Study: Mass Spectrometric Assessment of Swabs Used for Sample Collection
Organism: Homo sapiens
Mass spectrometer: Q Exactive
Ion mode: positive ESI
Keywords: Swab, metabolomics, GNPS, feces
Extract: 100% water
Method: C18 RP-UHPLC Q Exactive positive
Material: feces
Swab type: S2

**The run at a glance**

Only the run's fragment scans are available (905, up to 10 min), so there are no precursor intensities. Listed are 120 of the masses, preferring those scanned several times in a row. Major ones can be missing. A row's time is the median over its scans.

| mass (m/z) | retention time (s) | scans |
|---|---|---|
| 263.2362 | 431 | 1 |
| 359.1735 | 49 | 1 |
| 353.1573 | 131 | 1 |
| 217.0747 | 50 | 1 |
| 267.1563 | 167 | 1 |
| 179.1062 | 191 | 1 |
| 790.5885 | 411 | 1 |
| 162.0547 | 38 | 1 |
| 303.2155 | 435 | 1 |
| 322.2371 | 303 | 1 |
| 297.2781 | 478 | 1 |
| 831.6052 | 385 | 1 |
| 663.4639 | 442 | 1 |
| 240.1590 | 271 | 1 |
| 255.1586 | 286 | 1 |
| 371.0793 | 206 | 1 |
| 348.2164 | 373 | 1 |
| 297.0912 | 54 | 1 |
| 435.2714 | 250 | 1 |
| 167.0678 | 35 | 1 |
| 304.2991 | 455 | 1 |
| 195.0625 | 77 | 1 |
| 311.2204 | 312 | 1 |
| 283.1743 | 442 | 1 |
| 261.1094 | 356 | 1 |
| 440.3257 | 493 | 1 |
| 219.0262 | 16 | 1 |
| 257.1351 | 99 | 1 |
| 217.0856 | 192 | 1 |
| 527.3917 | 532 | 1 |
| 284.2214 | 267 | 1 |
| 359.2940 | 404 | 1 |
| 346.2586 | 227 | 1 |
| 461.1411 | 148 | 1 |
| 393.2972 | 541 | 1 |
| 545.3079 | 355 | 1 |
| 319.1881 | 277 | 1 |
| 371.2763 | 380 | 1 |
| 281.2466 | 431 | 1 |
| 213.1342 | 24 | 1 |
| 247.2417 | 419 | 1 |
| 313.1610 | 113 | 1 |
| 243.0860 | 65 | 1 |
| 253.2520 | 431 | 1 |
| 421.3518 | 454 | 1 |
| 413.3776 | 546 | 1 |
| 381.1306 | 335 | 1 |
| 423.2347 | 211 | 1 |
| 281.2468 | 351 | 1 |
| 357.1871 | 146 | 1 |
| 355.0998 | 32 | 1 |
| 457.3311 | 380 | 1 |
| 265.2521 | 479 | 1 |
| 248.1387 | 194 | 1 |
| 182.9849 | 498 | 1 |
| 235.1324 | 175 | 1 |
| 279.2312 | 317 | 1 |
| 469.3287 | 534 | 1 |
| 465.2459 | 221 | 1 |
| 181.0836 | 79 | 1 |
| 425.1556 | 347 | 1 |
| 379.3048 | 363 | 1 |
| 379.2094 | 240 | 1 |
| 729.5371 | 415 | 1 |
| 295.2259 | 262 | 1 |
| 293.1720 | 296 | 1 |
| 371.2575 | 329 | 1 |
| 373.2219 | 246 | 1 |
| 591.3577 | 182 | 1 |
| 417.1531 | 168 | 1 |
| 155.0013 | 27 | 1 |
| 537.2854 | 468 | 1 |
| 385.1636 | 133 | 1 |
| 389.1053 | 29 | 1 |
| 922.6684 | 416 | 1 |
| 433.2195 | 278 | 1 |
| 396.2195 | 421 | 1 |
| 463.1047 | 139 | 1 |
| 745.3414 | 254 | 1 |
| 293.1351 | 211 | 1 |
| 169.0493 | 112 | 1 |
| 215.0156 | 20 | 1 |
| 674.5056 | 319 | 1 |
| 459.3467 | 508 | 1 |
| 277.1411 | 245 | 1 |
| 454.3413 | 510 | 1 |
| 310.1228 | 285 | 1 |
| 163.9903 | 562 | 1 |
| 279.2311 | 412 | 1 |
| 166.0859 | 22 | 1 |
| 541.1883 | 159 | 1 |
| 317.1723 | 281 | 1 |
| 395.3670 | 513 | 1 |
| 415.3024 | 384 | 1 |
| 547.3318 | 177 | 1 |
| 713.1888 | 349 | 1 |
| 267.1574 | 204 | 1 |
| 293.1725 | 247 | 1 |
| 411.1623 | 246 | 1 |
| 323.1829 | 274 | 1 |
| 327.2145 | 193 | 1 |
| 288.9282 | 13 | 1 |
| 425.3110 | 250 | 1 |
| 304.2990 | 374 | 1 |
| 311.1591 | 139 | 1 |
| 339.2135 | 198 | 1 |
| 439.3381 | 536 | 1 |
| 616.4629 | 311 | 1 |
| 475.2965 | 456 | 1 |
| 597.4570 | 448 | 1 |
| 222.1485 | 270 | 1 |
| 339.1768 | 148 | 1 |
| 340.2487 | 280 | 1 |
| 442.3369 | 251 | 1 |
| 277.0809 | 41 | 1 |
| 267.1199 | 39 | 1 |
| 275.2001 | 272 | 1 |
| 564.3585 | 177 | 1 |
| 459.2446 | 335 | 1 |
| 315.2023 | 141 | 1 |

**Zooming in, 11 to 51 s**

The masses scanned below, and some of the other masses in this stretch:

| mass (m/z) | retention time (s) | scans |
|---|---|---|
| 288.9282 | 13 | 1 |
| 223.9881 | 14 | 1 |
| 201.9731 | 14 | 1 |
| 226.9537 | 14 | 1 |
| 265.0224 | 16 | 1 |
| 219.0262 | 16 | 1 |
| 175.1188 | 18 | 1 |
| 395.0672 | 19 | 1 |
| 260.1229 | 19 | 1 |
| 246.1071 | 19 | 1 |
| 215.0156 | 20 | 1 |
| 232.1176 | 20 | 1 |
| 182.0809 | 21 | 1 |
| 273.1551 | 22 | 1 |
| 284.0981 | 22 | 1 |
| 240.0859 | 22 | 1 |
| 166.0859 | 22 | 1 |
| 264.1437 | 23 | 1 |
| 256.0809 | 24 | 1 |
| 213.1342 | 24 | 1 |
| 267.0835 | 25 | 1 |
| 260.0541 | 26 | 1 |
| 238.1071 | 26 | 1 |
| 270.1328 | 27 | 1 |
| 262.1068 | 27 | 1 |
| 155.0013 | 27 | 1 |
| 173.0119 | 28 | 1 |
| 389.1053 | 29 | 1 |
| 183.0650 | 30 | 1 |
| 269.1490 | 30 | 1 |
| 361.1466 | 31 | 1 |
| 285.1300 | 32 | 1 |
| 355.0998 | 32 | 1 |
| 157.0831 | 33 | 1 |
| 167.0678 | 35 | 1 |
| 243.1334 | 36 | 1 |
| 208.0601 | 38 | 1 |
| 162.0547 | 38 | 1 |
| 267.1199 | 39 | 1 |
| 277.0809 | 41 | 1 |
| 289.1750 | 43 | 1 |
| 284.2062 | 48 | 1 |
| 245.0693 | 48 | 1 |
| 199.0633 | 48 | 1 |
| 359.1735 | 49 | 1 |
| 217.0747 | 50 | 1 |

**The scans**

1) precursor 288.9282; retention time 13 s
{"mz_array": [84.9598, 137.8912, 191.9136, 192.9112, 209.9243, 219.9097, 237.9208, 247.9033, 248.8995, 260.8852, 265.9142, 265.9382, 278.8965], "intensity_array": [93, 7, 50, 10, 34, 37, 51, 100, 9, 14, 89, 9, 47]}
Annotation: Reads as inorganic or metal-containing ion. (p = 0.80)

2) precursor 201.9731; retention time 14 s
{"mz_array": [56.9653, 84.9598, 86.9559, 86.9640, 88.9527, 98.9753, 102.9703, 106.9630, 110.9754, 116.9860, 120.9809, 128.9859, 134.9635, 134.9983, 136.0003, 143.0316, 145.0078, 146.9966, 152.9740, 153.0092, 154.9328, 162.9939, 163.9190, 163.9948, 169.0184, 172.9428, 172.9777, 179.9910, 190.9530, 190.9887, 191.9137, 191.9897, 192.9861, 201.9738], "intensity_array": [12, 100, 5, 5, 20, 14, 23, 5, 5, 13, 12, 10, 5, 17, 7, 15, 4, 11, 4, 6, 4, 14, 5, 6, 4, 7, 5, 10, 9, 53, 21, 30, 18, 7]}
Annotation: Probably not a sample metabolite as such: calcium adduct ion, CaC9H5NCl+. (p = 0.64)

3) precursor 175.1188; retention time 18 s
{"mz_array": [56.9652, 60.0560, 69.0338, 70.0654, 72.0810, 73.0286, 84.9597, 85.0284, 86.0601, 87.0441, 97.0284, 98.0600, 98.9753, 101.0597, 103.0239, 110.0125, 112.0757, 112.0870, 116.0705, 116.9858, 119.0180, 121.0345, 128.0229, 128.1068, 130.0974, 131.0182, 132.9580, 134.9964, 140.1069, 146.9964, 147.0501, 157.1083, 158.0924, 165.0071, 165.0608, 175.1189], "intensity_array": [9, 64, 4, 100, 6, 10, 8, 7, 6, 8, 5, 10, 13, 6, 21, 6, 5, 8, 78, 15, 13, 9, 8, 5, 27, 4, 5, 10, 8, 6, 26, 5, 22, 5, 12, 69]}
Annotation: Level 3: C6H14N4O2 | [M+H]+ | Arginine or isomer | N=C(N)NCCCC(N)C(=O)O. Compound class: Carboxylic acids and derivatives.
Annotated peaks: 70.0654: C4H8N+; 72.0810: C4H10N+; 112.0870: C5H10N3+ (loss of CH5NO2); 116.0705: C5H10NO2+ (loss of CH5N3); 130.0974: C5H12N3O+ (loss of CH3NO); 157.1083: C6H13N4O+ (loss of H2O); 158.0924: C6H12N3O2+ (loss of NH3); 175.1189: precursor

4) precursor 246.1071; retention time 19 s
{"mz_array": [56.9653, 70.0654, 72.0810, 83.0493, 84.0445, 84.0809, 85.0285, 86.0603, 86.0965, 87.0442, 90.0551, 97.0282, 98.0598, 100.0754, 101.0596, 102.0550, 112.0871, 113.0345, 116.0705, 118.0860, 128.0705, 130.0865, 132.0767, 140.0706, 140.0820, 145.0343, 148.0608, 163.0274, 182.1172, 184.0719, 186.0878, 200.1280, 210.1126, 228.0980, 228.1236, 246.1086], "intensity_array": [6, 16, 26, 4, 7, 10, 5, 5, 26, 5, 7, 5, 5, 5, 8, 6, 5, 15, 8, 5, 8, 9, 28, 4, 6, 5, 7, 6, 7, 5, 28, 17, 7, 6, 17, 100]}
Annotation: C9H16N3O5+; most likely C9H15N3O5 as [M+H]+. No structure assigned. (p = 0.79).
Annotated peaks: 70.0654: C4H8N+; 72.0810: C4H10N+; 83.0493: C5H7O+; 84.0445: C4H6NO+; 84.0809: C5H10N+; 85.0285: C4H5O2+; 86.0603: C4H8NO+; 86.0965: C5H12N+; 87.0442: C4H7O2+; 90.0551: C3H8NO2+; 97.0282: C5H5O2+; 98.0598: C5H8NO+; 100.0754: C5H10NO+; 101.0596: C5H9O2+; 102.0550: C4H8NO2+; 112.0871: C5H10N3+; 113.0345: C4H5N2O2+; 116.0705: C5H10NO2+; 118.0860: C5H12NO2+; 128.0705: C6H10NO2+; 130.0865: C6H12NO2+; 132.0767: C4H10N3O2+; 140.0706: C7H10NO2+; 140.0820: C6H10N3O+; 148.0608: C5H10NO4+ (loss of C4H6N2O); 163.0274: C8H5NO3+•; 184.0719: C7H10N3O3+ (loss of C2H6O2); 186.0878: C7H12N3O3+ (loss of C2H4O2); 228.0980: C9H14N3O4+ (loss of H2O); 246.1086: precursor

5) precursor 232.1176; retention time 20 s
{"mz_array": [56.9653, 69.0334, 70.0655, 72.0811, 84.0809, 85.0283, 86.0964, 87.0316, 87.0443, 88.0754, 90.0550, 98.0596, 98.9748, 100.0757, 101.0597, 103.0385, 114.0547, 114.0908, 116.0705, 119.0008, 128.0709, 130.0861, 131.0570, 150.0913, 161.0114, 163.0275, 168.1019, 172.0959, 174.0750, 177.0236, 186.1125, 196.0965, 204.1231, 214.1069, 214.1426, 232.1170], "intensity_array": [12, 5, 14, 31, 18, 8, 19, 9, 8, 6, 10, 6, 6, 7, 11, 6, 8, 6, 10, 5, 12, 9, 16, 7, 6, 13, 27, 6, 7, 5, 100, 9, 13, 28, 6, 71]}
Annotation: Ion formula C10H18NO5+; adduct and structure open. (p = 0.99). Class: Carboxylic acids and derivatives.
Ranked candidates: CC(C)C(NCC(=O)C(O)C(O)CO)C(=O)O as [M+H-H2O]+ (0.08); CC(C)C(C(=O)O)N1CC(O)CC1C(=O)O as [M+H]+ (0.05); none of these (0.87)
Annotated peaks: 69.0334: C4H5O+; 70.0655: C4H8N+; 72.0811: C4H10N+; 84.0809: C5H10N+; 85.0283: C4H5O2+; 86.0964: C5H12N+; 87.0443: C4H7O2+; 88.0754: C4H10NO+; 90.0550: C3H8NO2+; 98.0596: C5H8NO+; 100.0757: C5H10NO+; 101.0597: C5H9O2+; 103.0385: C4H7O3+; 114.0547: C5H8NO2+; 114.0908: C6H12NO+; 116.0705: C5H10NO2+; 128.0709: C6H10NO2+; 130.0861: C6H12NO2+; 150.0913: C9H12NO+; 168.1019: C9H14NO2+ (loss of CH2O2 + H2O); 172.0959: C8H14NO3+ (loss of C2H4O2); 186.1125: C9H16NO3+ (loss of CH2O2); 196.0965: C10H14NO3+ (loss of 2 H2O); 204.1231: C9H18NO4+ (loss of CO); 214.1069: C10H16NO4+ (loss of H2O); 232.1170: precursor

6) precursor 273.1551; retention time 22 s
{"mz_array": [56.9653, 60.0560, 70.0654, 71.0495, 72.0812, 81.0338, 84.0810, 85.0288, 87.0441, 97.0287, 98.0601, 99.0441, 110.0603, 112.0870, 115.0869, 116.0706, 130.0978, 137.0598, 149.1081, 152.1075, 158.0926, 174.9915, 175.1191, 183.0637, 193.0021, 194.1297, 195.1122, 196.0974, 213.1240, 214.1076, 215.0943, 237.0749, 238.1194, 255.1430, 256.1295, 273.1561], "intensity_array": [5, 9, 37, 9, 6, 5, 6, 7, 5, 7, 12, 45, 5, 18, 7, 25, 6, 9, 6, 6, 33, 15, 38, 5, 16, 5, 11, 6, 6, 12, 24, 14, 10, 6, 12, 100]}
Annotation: C11H21N4O4+; most likely C11H20N4O4 as [M+H]+. No structure assigned. (p = 0.94). Class: Carboxylic acids and derivatives.
Ranked candidates for C11H20N4O4 [M+H]+: CC(=O)CCC(=O)NC(CCCNC(=N)N)C(=O)O (in silico) (0.12); none of these (0.88)
Annotated peaks: 70.0654: C4H8N+; 71.0495: C4H7O+; 72.0812: C4H10N+; 81.0338: C5H5O+; 84.0810: C5H10N+; 85.0288: C4H5O2+; 87.0441: C4H7O2+; 97.0287: C5H5O2+; 98.0601: C5H8NO+; 99.0441: C5H7O2+; 110.0603: C6H8NO+; 112.0870: C5H10N3+; 115.0869: C5H11N2O+; 116.0706: C5H10NO2+; 130.0978: C5H12N3O+; 137.0598: C8H9O2+; 149.1081: C9H13N2+; 152.1075: C9H14NO+; 158.0926: C6H12N3O2+; 175.1191: C6H15N4O2+ (loss of C5H6O2); 183.0637: C7H9N3O3+•; 194.1297: C10H16N3O+ (loss of CH5NO3); 195.1122: C10H15N2O2+ (loss of CH6N2O2); 196.0974: C10H14NO3+ (loss of CH7N3O); 213.1240: C10H17N2O3+ (loss of CH4N2O); 214.1076: C10H16NO4+ (loss of CH5N3); 238.1194: C11H16N3O3+ (loss of H2O + NH3); 256.1295: C11H18N3O4+ (loss of NH3); 273.1561: precursor

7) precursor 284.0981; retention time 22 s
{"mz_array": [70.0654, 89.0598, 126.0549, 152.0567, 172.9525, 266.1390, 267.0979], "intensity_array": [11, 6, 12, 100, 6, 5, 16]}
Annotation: C10H14N5O5+; most likely C10H13N5O5 as [M+H]+. No structure assigned. (p = 0.92).
Ranked candidates for C10H13N5O5 [M+H]+: Crotonoside, Nc1nc(O)nc2c1ncn2C1OC(CO)C(O)C1O (0.10); Guanosine, Nc1nc2c(ncn2C2OC(CO)C(O)C2O)c(=O)[nH]1 (0.05); none of these (0.85)
Annotated peaks: 70.0654: C4H8N+; 89.0598: C4H9O2+; 126.0549: C6H8NO2+; 152.0567: C5H6N5O+

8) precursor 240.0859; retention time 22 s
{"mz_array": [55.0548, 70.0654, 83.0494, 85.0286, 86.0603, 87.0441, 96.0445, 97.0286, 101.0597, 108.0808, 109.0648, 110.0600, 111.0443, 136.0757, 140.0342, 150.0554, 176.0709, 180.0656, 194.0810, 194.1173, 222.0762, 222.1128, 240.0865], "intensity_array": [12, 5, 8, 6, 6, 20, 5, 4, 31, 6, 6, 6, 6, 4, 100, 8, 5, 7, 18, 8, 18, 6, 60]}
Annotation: C11H14NO5+; most likely C11H13NO5 as [M+H]+. No structure assigned. (p = 0.91).
Annotated peaks: 55.0548: C4H7+; 70.0654: C4H8N+; 83.0494: C5H7O+; 85.0286: C4H5O2+; 86.0603: C4H8NO+; 87.0441: C4H7O2+; 96.0445: C5H6NO+; 97.0286: C5H5O2+; 101.0597: C5H9O2+; 108.0808: C7H10N+; 109.0648: C7H9O+; 110.0600: C6H8NO+; 111.0443: C6H7O2+; 136.0757: C8H10NO+; 140.0342: C6H6NO3+; 150.0554: C8H8NO2+ (loss of C3H6O3); 176.0709: C10H10NO2+ (loss of CH2O2 + H2O); 180.0656: C9H10NO3+ (loss of C2H4O2); 194.0810: C10H12NO3+ (loss of CH2O2); 222.0762: C11H12NO4+ (loss of H2O); 240.0865: precursor

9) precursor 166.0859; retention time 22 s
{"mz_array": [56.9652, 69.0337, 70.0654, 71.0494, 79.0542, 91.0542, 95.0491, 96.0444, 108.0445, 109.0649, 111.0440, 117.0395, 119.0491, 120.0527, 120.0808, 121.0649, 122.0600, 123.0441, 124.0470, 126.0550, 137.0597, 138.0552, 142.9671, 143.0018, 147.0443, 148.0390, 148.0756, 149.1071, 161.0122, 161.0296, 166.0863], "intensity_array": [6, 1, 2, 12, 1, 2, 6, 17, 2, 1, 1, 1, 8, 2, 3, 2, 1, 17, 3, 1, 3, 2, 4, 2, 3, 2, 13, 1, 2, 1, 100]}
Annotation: Ion formula C9H12NO2+; adduct and structure open. (p = 0.99).
Annotated peaks: 69.0337: C4H5O+ (loss of C5H7NO); 70.0654: C4H8N+ (loss of C5H4O2); 71.0494: C4H7O+ (loss of C5H5NO); 79.0542: C6H7+ (loss of C3H5NO2); 91.0542: C7H7+ (loss of C2H5NO2); 95.0491: C6H7O+ (loss of C3H5NO); 96.0444: C5H6NO+ (loss of C4H6O); 108.0445: C6H6NO+ (loss of C3H6O); 109.0649: C7H9O+ (loss of C2H3NO); 111.0440: C6H7O2+ (loss of C3H5N); 119.0491: C8H7O+ (loss of CH5NO); 120.0808: C8H10N+ (loss of CH2O2); 121.0649: C8H9O+ (loss of CH3NO); 122.0600: C7H8NO+ (loss of C2H4O); 123.0441: C7H7O2+ (loss of C2H5N); 126.0550: C6H8NO2+ (loss of C3H4); 137.0597: C8H9O2+ (loss of CH3N); 138.0552: C7H8NO2+ (loss of C2H4); 148.0756: C9H10NO+ (loss of H2O); 166.0863: precursor

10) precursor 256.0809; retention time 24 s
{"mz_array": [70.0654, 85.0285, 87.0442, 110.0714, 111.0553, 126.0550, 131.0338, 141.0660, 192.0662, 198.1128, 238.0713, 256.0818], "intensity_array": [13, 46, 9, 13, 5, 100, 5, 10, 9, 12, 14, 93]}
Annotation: Ion formula C11H14NO6+; adduct and structure open. (p = 1.00).
Ranked candidates for C11H13NO6 [M+H]+: 2-(3-hydroxy-2-methyl-4-oxo-1-pyridinyl)pentanedioic acid, Cc1c(O)c(=O)ccn1C(CCC(=O)O)C(=O)O (0.13); none of these (0.87)
Annotated peaks: 70.0654: C4H8N+; 85.0285: C4H5O2+; 87.0442: C4H7O2+; 126.0550: C6H8NO2+; 131.0338: C5H7O4+; 192.0662: C10H10NO3+ (loss of CH2O2 + H2O); 238.0713: C11H12NO5+ (loss of H2O); 256.0818: precursor

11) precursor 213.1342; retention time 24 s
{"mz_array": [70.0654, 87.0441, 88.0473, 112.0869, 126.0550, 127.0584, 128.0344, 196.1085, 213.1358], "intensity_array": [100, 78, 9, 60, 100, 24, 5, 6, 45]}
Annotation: Ion formula probably C9H17N4O2+. (p = 0.84).
Annotated peaks: 70.0654: C4H8N+; 87.0441: C4H7O2+; 112.0869: C5H10N3+; 126.0550: C6H8NO2+ (loss of C3H9N3); 196.1085: C9H14N3O2+ (loss of NH3); 213.1358: precursor

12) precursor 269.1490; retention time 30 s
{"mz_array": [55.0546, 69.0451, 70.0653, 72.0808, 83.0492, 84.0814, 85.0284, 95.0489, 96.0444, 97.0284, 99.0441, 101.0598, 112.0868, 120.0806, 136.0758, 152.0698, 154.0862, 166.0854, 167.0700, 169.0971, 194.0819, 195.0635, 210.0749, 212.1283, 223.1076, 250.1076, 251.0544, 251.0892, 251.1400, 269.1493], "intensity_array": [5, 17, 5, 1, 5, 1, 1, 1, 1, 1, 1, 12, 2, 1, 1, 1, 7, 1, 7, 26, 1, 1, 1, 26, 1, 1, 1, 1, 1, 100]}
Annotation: Ion formula probably C13H21N2O4+. Another ion of the same compound would help confirm this. (p = 0.88).
Annotated peaks: 55.0546: C4H7+; 69.0451: C3H5N2+; 70.0653: C4H8N+; 72.0808: C4H10N+; 83.0492: C5H7O+; 84.0814: C5H10N+; 85.0284: C4H5O2+; 95.0489: C6H7O+; 96.0444: C5H6NO+; 97.0284: C5H5O2+; 99.0441: C5H7O2+; 101.0598: C5H9O2+; 120.0806: C8H10N+; 136.0758: C8H10NO+; 152.0698: C8H10NO2+; 154.0862: C8H12NO2+; 166.0854: C9H12NO2+; 167.0700: C9H11O3+; 169.0971: C8H13N2O2+; 194.0819: C10H12NO3+ (loss of C3H9NO); 212.1283: C11H18NO3+ (loss of C2H3NO); 223.1076: C11H15N2O3+ (loss of C2H6O); 251.1400: C13H19N2O3+ (loss of H2O); 269.1493: precursor

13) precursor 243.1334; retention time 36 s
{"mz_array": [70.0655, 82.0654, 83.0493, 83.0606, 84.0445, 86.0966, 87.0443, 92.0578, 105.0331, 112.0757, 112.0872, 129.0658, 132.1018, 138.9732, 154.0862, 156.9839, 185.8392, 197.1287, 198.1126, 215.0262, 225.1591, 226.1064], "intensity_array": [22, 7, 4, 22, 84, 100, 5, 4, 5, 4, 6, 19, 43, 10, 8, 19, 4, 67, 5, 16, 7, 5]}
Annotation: Ion formula C11H19N2O4+; adduct and structure open. (p = 1.00). Class: Carboxylic acids and derivatives.
Annotated peaks: 70.0655: C4H8N+; 82.0654: C5H8N+; 83.0493: C5H7O+; 83.0606: C4H7N2+; 84.0445: C4H6NO+; 86.0966: C5H12N+; 87.0443: C4H7O2+; 105.0331: C7H5O+; 112.0757: C6H10NO+; 129.0658: C5H9N2O2+; 132.1018: C6H14NO2+; 154.0862: C8H12NO2+ (loss of C3H7NO2); 197.1287: C10H17N2O2+ (loss of CH2O2); 198.1126: C10H16NO3+ (loss of CH3NO)

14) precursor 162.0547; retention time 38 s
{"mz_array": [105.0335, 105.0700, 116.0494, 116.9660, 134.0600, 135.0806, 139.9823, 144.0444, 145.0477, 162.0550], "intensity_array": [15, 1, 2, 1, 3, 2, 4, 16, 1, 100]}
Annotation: Ion formula C9H8NO2+; adduct and structure open. (p = 1.00).
Annotated peaks: 105.0335: C7H5O+ (loss of C2H3NO); 116.0494: C8H6N+ (loss of CH2O2); 134.0600: C8H8NO+ (loss of CO); 144.0444: C9H6NO+ (loss of H2O); 162.0550: precursor

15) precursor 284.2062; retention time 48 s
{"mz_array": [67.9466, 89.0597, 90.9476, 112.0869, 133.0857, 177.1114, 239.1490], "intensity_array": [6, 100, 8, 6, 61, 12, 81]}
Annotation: Tentatively 3,6,9,12,15-Pentaoxaheptadecan-1-ol, CCOCCOCCOCCOCCOCCO (C12H26O6, [M+NH4]+). (p = 0.54). Class: Organooxygen compounds.
Ranked candidates for C12H26O6 [M+NH4]+: 3,6,9,12,15-Pentaoxaheptadecan-1-ol, CCOCCOCCOCCOCCOCCO (0.54); none of these (0.46)
Annotated peaks: 89.0597: C4H9O2+; 133.0857: C6H13O3+; 239.1490: C10H23O6+ (loss of C2H7N)

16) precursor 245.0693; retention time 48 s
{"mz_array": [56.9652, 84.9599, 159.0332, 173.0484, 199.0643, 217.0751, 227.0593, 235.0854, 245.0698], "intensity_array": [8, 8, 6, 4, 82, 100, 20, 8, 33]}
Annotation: Reads as metal adduct ion. (p = 0.85)

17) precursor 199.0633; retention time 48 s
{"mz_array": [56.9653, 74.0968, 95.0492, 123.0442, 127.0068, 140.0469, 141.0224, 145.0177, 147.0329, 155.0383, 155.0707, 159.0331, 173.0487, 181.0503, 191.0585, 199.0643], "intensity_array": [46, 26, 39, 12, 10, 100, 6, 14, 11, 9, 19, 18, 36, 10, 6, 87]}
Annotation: Low-mass fragments fit 95.0492 C6H7O+.

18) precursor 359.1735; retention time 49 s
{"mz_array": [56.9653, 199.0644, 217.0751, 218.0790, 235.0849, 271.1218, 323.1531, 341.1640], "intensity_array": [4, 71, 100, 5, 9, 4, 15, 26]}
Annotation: Ranked ion formulas (unconfirmed): C14H33O6P2+ 0.76; C15H27N4O4S+ 0.24. The first would be C14H32O6P2 as [M+H]+. If C14H33O6P2+: peaks explained: 341.1640 C14H31O5P2+, 323.1531 C14H29O4P2+, 271.1218 C10H25O4P2+, 217.0751 C6H19O4P2+, 199.0644 C6H17O3P2+. Precursor loses H2O to 341.1640, 2 H2O to 323.1531.

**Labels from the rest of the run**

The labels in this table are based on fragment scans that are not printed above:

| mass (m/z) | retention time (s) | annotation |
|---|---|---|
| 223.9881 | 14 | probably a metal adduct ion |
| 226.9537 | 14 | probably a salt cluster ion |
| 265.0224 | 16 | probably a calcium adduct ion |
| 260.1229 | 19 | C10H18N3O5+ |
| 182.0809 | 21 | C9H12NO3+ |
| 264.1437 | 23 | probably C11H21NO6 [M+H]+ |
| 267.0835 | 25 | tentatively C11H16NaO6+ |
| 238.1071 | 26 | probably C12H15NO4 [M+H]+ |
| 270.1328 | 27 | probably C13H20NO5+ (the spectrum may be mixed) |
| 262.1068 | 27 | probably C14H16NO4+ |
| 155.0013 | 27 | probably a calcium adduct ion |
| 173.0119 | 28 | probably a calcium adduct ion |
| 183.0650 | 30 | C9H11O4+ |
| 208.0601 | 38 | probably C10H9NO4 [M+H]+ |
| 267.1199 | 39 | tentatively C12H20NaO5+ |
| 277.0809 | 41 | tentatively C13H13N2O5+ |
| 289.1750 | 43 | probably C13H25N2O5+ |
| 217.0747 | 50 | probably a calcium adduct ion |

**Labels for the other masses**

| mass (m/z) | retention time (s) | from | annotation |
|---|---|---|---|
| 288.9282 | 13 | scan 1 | probably an inorganic or metal-containing ion |
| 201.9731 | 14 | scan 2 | probably a calcium adduct ion |
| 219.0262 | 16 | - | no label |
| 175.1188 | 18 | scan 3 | tentatively Arginine or an isomer, C6H14N4O2 [M+H]+ |
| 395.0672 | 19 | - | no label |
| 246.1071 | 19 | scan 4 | probably C9H15N3O5 [M+H]+ |
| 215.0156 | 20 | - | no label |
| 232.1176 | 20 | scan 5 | C10H18NO5+ |
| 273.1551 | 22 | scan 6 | probably C11H20N4O4 [M+H]+ |
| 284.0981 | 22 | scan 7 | probably C10H13N5O5 [M+H]+ |
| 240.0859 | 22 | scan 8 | probably C11H13NO5 [M+H]+ |
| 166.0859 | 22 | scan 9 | C9H12NO2+ |
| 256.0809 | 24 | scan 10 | C11H14NO6+ |
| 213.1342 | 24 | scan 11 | tentatively C9H17N4O2+ |
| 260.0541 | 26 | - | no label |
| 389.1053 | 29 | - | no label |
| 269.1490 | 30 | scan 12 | tentatively C13H21N2O4+ |
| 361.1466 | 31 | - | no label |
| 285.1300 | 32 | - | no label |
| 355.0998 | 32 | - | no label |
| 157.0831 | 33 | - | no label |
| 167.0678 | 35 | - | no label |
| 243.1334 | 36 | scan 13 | C11H19N2O4+ |
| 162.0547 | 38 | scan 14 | C9H8NO2+ |
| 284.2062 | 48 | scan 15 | tentatively 3,6,9,12,15-Pentaoxaheptadecan-1-ol, C12H26O6 [M+NH4]+, usually a lab contaminant |
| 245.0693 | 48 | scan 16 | probably a metal adduct ion |
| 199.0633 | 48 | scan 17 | no label |
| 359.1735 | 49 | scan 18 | no label |